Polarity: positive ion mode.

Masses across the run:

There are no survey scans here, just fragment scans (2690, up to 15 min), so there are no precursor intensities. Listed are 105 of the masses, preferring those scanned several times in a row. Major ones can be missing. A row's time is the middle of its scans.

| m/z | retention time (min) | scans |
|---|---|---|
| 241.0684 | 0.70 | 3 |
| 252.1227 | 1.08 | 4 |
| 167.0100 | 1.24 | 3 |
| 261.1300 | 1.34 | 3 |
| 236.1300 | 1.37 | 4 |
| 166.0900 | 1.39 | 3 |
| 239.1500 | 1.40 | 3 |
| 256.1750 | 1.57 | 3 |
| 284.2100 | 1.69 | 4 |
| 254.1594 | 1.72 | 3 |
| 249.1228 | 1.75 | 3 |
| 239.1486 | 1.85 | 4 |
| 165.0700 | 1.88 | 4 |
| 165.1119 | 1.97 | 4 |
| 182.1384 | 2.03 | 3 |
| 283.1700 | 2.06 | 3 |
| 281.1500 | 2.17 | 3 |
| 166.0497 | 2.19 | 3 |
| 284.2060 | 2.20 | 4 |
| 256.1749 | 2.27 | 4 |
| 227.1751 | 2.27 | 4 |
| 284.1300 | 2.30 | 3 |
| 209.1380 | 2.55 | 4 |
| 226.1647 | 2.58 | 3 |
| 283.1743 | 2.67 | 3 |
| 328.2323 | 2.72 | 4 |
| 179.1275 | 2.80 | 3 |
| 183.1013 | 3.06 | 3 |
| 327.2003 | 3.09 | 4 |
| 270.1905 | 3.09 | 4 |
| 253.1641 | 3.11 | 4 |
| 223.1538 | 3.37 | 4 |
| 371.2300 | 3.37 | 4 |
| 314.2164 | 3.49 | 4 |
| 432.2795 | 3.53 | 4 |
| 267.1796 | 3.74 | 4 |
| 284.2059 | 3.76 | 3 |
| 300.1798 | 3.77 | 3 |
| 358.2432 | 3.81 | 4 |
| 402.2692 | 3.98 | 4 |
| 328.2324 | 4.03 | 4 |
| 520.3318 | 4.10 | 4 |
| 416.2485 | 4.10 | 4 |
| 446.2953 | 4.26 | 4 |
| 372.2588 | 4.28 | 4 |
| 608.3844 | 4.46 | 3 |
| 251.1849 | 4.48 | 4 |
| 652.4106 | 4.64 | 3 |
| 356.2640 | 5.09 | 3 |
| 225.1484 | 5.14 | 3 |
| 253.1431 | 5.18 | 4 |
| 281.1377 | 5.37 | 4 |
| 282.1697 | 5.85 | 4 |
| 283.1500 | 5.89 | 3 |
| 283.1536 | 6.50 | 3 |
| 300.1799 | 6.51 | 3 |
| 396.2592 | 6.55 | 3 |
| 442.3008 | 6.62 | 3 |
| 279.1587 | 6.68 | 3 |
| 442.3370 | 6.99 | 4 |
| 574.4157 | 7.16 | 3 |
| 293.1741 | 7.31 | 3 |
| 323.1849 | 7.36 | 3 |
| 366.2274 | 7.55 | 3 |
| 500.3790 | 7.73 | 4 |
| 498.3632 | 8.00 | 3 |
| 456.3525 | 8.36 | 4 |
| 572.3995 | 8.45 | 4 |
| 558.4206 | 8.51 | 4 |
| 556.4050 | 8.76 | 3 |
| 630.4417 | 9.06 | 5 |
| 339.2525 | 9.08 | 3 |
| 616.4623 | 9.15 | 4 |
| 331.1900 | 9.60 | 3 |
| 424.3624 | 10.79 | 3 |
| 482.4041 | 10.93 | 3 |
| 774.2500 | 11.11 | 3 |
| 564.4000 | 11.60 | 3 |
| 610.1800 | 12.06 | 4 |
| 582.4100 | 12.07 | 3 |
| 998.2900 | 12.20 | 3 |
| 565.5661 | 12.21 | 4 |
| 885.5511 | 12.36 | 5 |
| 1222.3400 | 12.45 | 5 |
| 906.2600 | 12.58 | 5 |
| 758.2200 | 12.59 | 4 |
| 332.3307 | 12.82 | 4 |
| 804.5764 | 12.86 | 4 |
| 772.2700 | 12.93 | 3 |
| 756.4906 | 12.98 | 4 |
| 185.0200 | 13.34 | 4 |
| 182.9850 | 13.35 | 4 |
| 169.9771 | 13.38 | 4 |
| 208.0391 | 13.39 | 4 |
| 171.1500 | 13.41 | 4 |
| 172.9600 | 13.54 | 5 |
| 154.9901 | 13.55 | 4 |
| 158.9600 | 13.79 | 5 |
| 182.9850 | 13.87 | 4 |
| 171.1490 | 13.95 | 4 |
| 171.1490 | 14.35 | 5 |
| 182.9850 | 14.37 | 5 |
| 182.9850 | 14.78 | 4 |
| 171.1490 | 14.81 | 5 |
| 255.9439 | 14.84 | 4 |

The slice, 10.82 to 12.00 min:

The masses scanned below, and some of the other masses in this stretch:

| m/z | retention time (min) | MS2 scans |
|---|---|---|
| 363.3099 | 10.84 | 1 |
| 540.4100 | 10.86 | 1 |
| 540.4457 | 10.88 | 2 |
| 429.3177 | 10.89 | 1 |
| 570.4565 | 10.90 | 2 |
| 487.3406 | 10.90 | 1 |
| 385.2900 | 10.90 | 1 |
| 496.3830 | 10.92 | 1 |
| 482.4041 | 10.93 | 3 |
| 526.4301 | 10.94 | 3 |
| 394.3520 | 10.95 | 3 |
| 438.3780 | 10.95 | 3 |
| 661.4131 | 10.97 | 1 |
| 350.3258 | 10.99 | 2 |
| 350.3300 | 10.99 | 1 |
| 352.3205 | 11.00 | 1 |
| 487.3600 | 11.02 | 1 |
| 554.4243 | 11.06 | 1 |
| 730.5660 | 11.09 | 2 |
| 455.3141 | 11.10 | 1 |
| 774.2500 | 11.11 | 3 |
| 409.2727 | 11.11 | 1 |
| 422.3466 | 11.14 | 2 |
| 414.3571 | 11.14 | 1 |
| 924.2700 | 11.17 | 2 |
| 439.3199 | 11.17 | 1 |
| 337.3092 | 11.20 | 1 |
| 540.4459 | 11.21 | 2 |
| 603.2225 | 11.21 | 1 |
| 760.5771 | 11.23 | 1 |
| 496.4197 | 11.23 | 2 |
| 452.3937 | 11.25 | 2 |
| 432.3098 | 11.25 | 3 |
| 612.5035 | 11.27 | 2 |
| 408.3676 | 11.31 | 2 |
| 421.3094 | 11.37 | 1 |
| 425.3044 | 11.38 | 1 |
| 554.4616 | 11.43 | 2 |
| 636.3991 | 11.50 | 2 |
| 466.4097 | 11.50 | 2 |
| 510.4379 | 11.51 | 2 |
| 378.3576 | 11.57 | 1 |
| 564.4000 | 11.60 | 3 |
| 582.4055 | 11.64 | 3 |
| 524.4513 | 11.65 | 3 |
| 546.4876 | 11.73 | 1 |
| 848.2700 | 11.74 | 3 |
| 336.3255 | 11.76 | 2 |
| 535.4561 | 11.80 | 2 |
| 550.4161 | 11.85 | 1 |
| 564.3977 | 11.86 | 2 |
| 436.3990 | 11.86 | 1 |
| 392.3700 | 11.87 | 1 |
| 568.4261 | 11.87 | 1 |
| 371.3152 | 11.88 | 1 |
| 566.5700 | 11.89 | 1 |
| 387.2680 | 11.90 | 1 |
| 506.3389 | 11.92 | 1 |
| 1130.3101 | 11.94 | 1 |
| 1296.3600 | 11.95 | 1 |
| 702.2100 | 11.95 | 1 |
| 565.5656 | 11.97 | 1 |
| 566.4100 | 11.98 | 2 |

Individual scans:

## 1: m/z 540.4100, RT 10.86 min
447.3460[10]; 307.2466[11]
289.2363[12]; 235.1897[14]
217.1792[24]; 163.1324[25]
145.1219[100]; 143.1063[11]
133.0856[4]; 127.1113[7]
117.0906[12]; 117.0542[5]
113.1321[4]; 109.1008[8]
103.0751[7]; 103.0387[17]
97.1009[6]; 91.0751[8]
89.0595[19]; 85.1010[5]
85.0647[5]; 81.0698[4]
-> Ion C27H58NO9+, likely [M+NH4]+ of C27H54O9; structure open.
Fragment ions: 81.0698: C6H9+; 85.0647: C5H9O+; 85.1010: C6H13+; 89.0595: C4H9O2+; 91.0751: C4H11O2+; 97.1009: C7H13+; 103.0387: C4H7O3+; 103.0751: C5H11O2+; 109.1008: C8H13+; 113.1321: C8H17+; 117.0542: C5H9O3+; 117.0906: C6H13O2+; 127.1113: C8H15O+; 143.1063: C8H15O2+; 145.1219: C8H17O2+; 163.1324: C8H19O3+; 217.1792: C12H25O3+; 235.1897: C12H27O4+; 289.2363: C16H33O4+; 307.2466: C16H35O5+

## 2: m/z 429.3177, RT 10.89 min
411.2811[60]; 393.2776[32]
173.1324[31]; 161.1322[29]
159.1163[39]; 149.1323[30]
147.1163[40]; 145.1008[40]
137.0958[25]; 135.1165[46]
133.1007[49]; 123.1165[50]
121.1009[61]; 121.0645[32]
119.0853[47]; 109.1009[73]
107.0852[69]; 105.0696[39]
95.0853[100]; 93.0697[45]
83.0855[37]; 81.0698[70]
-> Ranked ion formulas (unconfirmed): C22H46NaO6+ 0.12. By mass alone: 173.1324 C13H17+, 161.1322 C12H17+, 149.1323 C11H17+, 147.1163 C11H15+, 137.0958 C9H13O+, 135.1165 C10H15+, 123.1165 C9H15+, 121.0645 C8H9O+, 119.0853 C9H11+, 109.1009 C8H13+, 107.0852 C8H11+, 105.0696 C8H9+, 95.0853 C7H11+, 93.0697 C7H9+, 83.0855 C6H11+, 81.0698 C6H9+.

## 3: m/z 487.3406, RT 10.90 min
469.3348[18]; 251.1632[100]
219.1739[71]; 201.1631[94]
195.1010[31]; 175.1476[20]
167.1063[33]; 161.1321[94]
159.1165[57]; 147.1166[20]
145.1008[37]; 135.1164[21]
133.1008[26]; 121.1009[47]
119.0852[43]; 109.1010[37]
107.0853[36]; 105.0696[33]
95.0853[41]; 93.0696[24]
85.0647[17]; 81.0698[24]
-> Ion C30H47O5+, likely [M+H]+ of C30H46O5; structure open.
Fragment ions: 81.0698: C6H9+; 85.0647: C5H9O+; 93.0696: C7H9+; 95.0853: C7H11+; 105.0696: C8H9+; 107.0853: C8H11+; 109.1010: C8H13+; 119.0852: C9H11+; 135.1164: C10H15+; 147.1166: C11H15+; 161.1321: C12H17+; 167.1063: C10H15O2+; 175.1476: C13H19+; 195.1010: C11H15O3+; 201.1631: C15H21+; 219.1739: C15H23O+; 251.1632: C15H23O3+

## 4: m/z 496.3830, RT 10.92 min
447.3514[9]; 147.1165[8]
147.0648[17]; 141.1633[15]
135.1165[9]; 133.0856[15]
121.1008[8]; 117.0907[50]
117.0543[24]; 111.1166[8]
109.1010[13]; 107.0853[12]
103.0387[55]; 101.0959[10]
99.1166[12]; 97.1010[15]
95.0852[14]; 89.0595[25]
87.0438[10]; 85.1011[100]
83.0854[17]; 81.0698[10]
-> Ion C25H54NO8+, likely [M+NH4]+ of C25H50O8; structure open. This scan alone may not settle the call.
Fragment ions: 81.0698: C6H9+; 83.0854: C6H11+; 85.1011: C6H13+; 87.0438: C4H7O2+; 89.0595: C4H9O2+; 95.0852: C7H11+; 97.1010: C7H13+; 99.1166: C7H15+; 101.0959: C6H13O+; 103.0387: C4H7O3+; 107.0853: C8H11+; 109.1010: C8H13+; 111.1166: C8H15+; 117.0543: C5H9O3+; 117.0907: C6H13O2+; 135.1165: C10H15+; 141.1633: C10H21+; 147.0648: C6H11O4+; 147.1165: C11H15+

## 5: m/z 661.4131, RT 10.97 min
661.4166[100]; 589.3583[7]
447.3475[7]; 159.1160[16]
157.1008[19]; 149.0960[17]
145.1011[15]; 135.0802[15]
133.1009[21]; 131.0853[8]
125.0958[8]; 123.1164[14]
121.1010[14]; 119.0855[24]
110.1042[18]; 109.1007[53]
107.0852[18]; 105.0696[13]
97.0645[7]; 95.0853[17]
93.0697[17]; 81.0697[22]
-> Ion C33H58N4NaO8+, likely [M+Na]+ of C33H58N4O8; structure open. Another ion of the same compound would help confirm this.
Fragment ions: 81.0697: C6H9+; 93.0697: C7H9+; 95.0853: C7H11+; 97.0645: C6H9O+; 105.0696: C8H9+; 107.0852: C8H11+; 109.1007: C8H13+; 119.0855: C9H11+; 123.1164: C9H15+; 125.0958: C8H13O+; 131.0853: C10H11+; 135.0802: C9H11O+; 149.0960: C10H13O+; 157.1008: C12H13+; 447.3475: C28H47O4+; 661.4166: C33H58N4NaO8+ precursor

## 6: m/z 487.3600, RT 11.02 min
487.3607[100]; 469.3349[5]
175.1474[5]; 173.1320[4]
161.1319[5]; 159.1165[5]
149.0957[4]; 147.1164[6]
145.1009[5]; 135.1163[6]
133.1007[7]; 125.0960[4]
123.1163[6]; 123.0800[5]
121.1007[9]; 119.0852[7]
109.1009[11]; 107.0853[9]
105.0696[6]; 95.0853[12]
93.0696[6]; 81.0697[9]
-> Ion formula probably C25H52NaO7+. Another ion of the same compound would help confirm this.
Fragment ions: 81.0697: C6H9+; 93.0696: C7H9+; 95.0853: C7H11+; 105.0696: C8H9+; 107.0853: C8H11+; 109.1009: C8H13+; 119.0852: C9H11+; 123.0800: C8H11O+; 123.1163: C9H15+; 125.0960: C8H13O+; 135.1163: C10H15+; 147.1164: C11H15+; 149.0957: C10H13O+; 161.1319: C12H17+; 173.1320: C13H17+; 175.1474: C13H19+; 487.3607: C25H52NaO7+ precursor

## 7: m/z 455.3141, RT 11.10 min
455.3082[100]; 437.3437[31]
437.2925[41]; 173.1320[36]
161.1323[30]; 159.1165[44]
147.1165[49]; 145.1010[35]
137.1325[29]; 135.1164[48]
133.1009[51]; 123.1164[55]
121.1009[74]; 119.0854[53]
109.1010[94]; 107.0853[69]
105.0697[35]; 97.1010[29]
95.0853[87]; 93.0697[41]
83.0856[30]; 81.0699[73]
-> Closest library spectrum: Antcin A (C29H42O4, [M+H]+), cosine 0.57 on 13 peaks; too weak to name it. Ranked ion formulas (unconfirmed): C29H43O4+ 0.48. By mass alone: 173.1320 C13H17+, 161.1323 C12H17+, 147.1165 C11H15+, 137.1325 C10H17+, 135.1164 C10H15+, 123.1164 C9H15+, 119.0854 C9H11+, 109.1010 C8H13+, 107.0853 C8H11+, 105.0697 C8H9+, 97.1010 C7H13+, 95.0853 C7H11+, 93.0697 C7H9+, 83.0856 C6H11+, 81.0699 C6H9+.

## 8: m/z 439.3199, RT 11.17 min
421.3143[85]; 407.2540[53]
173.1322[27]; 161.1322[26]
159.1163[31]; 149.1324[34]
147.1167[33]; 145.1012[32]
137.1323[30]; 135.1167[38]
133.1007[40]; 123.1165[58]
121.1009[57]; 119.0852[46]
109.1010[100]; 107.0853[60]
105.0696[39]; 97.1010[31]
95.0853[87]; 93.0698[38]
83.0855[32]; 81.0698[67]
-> By mass alone: 173.1322 C13H17+, 161.1322 C12H17+, 149.1324 C11H17+, 147.1167 C11H15+, 137.1323 C10H17+, 135.1167 C10H15+, 123.1165 C9H15+, 119.0852 C9H11+, 109.1010 C8H13+, 107.0853 C8H11+, 105.0696 C8H9+, 97.1010 C7H13+, 95.0853 C7H11+, 93.0698 C7H9+, 83.0855 C6H11+, 81.0698 C6H9+.

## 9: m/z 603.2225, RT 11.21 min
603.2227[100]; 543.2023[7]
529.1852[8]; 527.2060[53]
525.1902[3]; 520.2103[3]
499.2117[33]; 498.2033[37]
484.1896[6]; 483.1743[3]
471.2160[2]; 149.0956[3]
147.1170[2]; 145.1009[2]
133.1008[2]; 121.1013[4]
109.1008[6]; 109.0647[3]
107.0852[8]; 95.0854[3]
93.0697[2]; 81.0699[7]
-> Neutral losses: C2H4O2 to 543.2023. By mass alone: 149.0956 C10H13O+, 109.1008 C8H13+, 109.0647 C7H9O+, 107.0852 C8H11+, 95.0854 C7H11+, 81.0699 C6H9+.

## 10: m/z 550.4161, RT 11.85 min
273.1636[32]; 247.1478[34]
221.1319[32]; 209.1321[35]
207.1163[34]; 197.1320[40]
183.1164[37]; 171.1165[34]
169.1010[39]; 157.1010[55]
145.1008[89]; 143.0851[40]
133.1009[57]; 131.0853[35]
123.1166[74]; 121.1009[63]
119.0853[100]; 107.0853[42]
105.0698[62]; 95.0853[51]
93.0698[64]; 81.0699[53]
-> By mass alone: 171.1165 C13H15+, 169.1010 C13H13+, 157.1010 C12H13+, 143.0851 C11H11+, 131.0853 C10H11+, 123.1166 C9H15+, 119.0853 C9H11+, 107.0853 C8H11+, 105.0698 C8H9+, 95.0853 C7H11+, 93.0698 C7H9+, 81.0699 C6H9+.

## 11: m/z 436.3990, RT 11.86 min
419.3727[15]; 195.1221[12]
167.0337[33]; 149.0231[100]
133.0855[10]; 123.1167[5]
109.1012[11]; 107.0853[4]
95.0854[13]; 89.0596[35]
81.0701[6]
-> Ion C24H54NO5+, likely [M+NH4]+ of C24H50O5; structure open.

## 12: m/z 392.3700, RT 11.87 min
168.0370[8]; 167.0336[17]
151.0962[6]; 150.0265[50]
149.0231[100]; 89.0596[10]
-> By mass alone: 151.0962 C6H15O4+, 89.0596 C4H9O2+.

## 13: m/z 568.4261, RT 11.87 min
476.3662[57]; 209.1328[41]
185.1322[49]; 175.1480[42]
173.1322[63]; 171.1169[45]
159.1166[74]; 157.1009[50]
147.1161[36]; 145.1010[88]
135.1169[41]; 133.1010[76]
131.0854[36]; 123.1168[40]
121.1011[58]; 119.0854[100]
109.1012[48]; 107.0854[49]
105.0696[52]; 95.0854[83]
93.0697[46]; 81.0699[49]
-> Ranked ion formulas (unconfirmed): C38H54N3O+ 0.09. By mass alone: 173.1322 C13H17+, 171.1169 C13H15+, 157.1009 C12H13+, 147.1161 C11H15+, 135.1169 C10H15+, 131.0854 C10H11+, 123.1168 C9H15+, 119.0854 C9H11+, 109.1012 C8H13+, 107.0854 C8H11+, 105.0696 C8H9+, 95.0854 C7H11+, 93.0697 C7H9+, 81.0699 C6H9+.

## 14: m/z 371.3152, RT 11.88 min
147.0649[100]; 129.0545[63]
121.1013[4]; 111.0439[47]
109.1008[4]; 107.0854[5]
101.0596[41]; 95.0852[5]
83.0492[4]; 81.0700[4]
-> [M+H]+ of C22H42O4, probably Di(2-ethylhexyl) adipate, CCCCC(CC)COC(=O)CCCCC(=O)OCC(CC)CCCC.
Chance of each structure for C22H42O4 [M+H]+: Di(2-ethylhexyl) adipate, CCCCC(CC)COC(=O)CCCCC(=O)OCC(CC)CCCC 85%; something else 15%
Fragment ions: 81.0700: C6H9+; 83.0492: C5H7O+; 95.0852: C7H11+; 101.0596: C5H9O2+; 107.0854: C8H11+; 109.1008: C8H13+; 111.0439: C6H7O2+; 129.0545: C6H9O3+; 147.0649: C6H11O4+

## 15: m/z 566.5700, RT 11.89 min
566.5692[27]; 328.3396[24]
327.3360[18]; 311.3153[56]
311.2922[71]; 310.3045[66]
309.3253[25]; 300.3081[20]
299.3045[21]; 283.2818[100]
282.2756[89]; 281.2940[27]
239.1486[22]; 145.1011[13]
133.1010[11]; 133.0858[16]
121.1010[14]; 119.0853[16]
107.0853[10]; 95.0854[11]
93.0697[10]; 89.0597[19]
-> The ion is C36H73N2O2+. What was isolated is the M+1 isotope of that ion.

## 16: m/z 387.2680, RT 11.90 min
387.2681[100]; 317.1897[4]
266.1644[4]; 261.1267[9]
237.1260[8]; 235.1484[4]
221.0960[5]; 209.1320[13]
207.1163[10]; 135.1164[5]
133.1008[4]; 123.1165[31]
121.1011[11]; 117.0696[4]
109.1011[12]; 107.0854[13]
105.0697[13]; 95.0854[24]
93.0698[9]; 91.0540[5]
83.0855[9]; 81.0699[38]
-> Ranked ion formulas (unconfirmed): C28H35O+ 0.90. Assuming C28H35O+: fragment formulas: 317.1897 C23H25O+, 261.1267 C19H17O+, 237.1260 C17H17O+, 235.1484 C18H19+, 221.0960 C16H13O+, 209.1320 C16H17+, 207.1163 C16H15+, 135.1164 C10H15+, 123.1165 C9H15+, 117.0696 C9H9+, 109.1011 C8H13+, 107.0854 C8H11+, 105.0697 C8H9+, 95.0854 C7H11+, 93.0698 C7H9+, 91.0540 C7H7+, 83.0855 C6H11+, 81.0699 C6H9+.

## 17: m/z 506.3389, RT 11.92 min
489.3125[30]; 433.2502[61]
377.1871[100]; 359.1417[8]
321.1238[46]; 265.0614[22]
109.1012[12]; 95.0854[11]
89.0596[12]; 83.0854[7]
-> [M+NH4]+ of C29H45O4P; best candidate, uncertain: bis(2,4-ditert-butylphenyl) methyl phosphate, COP(=O)(Oc1ccc(C(C)(C)C)cc1C(C)(C)C)Oc1ccc(C(C)(C)C)cc1C(C)(C)C.
Chance of each structure for C29H45O4P [M+NH4]+: bis(2,4-ditert-butylphenyl) methyl phosphate, COP(=O)(Oc1ccc(C(C)(C)C)cc1C(C)(C)C)Oc1ccc(C(C)(C)C)cc1C(C)(C)C 62%; something else 38%
Fragment ions: 83.0854: C6H11+; 95.0854: C7H11+; 109.1012: C8H13+; 265.0614: C13H14O4P+; 321.1238: C17H22O4P+ (loss of C12H27N); 377.1871: C21H30O4P+ (loss of C8H19N); 433.2502: C25H38O4P+ (loss of C4H11N); 489.3125: C29H46O4P+ (loss of NH3)

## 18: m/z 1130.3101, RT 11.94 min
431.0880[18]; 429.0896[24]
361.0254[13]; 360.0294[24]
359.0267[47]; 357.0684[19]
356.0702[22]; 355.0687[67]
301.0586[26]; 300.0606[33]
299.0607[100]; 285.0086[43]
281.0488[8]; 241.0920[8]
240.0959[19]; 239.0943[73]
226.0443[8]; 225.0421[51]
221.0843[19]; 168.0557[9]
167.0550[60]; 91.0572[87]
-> Likely siloxane background ion.

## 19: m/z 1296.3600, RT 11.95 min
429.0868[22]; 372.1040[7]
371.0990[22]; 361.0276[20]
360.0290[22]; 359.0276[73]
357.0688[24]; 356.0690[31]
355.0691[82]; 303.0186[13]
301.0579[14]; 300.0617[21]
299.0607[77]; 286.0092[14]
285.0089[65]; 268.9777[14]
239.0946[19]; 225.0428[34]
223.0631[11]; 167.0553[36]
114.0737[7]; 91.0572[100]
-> Likely siloxane background ion.

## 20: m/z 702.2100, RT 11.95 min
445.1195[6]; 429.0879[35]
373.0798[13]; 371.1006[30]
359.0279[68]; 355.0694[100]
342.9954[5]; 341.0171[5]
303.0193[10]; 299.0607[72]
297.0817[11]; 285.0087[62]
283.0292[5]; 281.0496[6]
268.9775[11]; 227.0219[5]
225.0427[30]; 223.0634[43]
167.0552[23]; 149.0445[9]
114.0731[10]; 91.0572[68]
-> Likely siloxane background ion.

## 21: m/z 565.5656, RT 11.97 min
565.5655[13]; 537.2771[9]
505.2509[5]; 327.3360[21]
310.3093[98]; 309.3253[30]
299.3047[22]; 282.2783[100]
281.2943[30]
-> [M+H]+ of C36H72N2O2; probably N-[2-(hexadecanoylamino)ethyl]octadecanamide, CCCCCCCCCCCCCCCCCC(=O)NCCNC(=O)CCCCCCCCCCCCCCC or a near isomer.
Fragment ions: 281.2943: C18H37N2+; 282.2783: C18H36NO+; 299.3047: C18H39N2O+; 309.3253: C20H41N2+; 310.3093: C20H40NO+; 327.3360: C20H43N2O+; 565.5655: C36H73N2O2+ precursor

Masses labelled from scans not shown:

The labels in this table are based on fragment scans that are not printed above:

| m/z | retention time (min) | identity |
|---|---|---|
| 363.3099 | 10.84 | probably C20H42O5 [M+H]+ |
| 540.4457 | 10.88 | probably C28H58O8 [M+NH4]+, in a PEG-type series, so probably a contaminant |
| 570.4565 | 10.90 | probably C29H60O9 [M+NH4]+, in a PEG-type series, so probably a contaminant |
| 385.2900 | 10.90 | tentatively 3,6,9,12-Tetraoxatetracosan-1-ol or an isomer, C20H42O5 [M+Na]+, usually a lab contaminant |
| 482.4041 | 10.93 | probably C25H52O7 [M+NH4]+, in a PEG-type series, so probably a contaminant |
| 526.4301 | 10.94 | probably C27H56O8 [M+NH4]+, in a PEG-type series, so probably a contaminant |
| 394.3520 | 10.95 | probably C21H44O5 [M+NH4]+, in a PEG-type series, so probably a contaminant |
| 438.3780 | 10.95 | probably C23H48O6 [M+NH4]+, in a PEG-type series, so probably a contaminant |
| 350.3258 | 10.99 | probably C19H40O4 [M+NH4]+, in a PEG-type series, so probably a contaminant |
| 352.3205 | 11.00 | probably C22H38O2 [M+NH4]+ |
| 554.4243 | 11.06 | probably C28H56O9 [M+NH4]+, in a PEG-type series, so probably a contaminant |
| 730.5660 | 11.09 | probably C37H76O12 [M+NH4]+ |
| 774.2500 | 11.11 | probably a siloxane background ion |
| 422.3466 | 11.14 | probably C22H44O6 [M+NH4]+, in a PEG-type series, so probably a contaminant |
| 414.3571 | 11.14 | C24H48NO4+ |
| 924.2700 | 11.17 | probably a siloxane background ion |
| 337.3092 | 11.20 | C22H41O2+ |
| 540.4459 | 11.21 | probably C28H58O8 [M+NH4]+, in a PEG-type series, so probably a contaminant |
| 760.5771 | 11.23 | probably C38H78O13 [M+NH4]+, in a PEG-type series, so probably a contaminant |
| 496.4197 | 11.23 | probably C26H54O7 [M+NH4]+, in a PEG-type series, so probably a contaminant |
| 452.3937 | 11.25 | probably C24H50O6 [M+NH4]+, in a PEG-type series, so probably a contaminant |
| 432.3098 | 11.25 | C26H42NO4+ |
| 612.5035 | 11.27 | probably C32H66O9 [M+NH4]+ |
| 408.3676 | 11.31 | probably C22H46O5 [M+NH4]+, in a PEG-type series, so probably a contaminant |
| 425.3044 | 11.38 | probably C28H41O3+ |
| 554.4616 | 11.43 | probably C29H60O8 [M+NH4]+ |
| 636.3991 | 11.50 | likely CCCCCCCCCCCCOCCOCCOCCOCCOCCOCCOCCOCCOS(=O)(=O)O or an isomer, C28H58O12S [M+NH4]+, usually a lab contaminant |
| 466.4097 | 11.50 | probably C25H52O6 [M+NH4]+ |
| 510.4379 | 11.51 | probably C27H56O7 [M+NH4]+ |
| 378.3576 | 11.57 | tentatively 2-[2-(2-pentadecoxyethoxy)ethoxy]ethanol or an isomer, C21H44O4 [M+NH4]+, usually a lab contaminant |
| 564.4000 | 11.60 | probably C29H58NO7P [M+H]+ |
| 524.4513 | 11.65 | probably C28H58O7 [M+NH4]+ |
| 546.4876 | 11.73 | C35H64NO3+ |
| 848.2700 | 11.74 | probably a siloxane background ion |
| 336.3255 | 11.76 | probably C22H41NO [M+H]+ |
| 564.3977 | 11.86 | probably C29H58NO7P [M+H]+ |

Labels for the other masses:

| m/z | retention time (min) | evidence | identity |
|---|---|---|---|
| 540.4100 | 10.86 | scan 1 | probably C27H54O9 [M+NH4]+ |
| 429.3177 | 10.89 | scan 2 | unlabelled |
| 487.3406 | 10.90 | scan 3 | probably C30H46O5 [M+H]+ |
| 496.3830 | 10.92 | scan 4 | probably C25H50O8 [M+NH4]+ |
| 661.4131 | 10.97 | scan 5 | probably C33H58N4O8 [M+Na]+ |
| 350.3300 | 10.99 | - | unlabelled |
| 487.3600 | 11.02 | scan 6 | tentatively C25H52NaO7+ |
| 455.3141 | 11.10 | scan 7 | unlabelled |
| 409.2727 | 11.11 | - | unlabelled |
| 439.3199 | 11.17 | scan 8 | unlabelled |
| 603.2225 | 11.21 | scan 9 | unlabelled |
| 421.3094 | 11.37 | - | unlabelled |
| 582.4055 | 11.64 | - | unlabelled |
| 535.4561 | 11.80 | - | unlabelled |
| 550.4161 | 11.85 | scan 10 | unlabelled |
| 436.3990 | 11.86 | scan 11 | probably C24H50O5 [M+NH4]+ |
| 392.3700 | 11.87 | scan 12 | unlabelled |
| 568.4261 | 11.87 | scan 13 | unlabelled |
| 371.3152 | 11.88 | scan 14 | likely Di(2-ethylhexyl) adipate, C22H42O4 [M+H]+, usually a lab contaminant |
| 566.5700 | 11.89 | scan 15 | perhaps an isotope peak of C36H73N2O2+ |
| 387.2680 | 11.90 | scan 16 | unlabelled |
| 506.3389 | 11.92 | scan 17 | tentatively bis(2,4-ditert-butylphenyl) methyl phosphate, C29H45O4P [M+NH4]+, usually a lab contaminant |
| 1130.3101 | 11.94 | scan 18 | probably a siloxane background ion |
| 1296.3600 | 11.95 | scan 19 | probably a siloxane background ion |
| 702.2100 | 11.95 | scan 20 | probably a siloxane background ion |
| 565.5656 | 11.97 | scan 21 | likely N-[2-(hexadecanoylamino)ethyl]octadecanamide or an isomer, C36H72N2O2 [M+H]+, usually a lab contaminant |
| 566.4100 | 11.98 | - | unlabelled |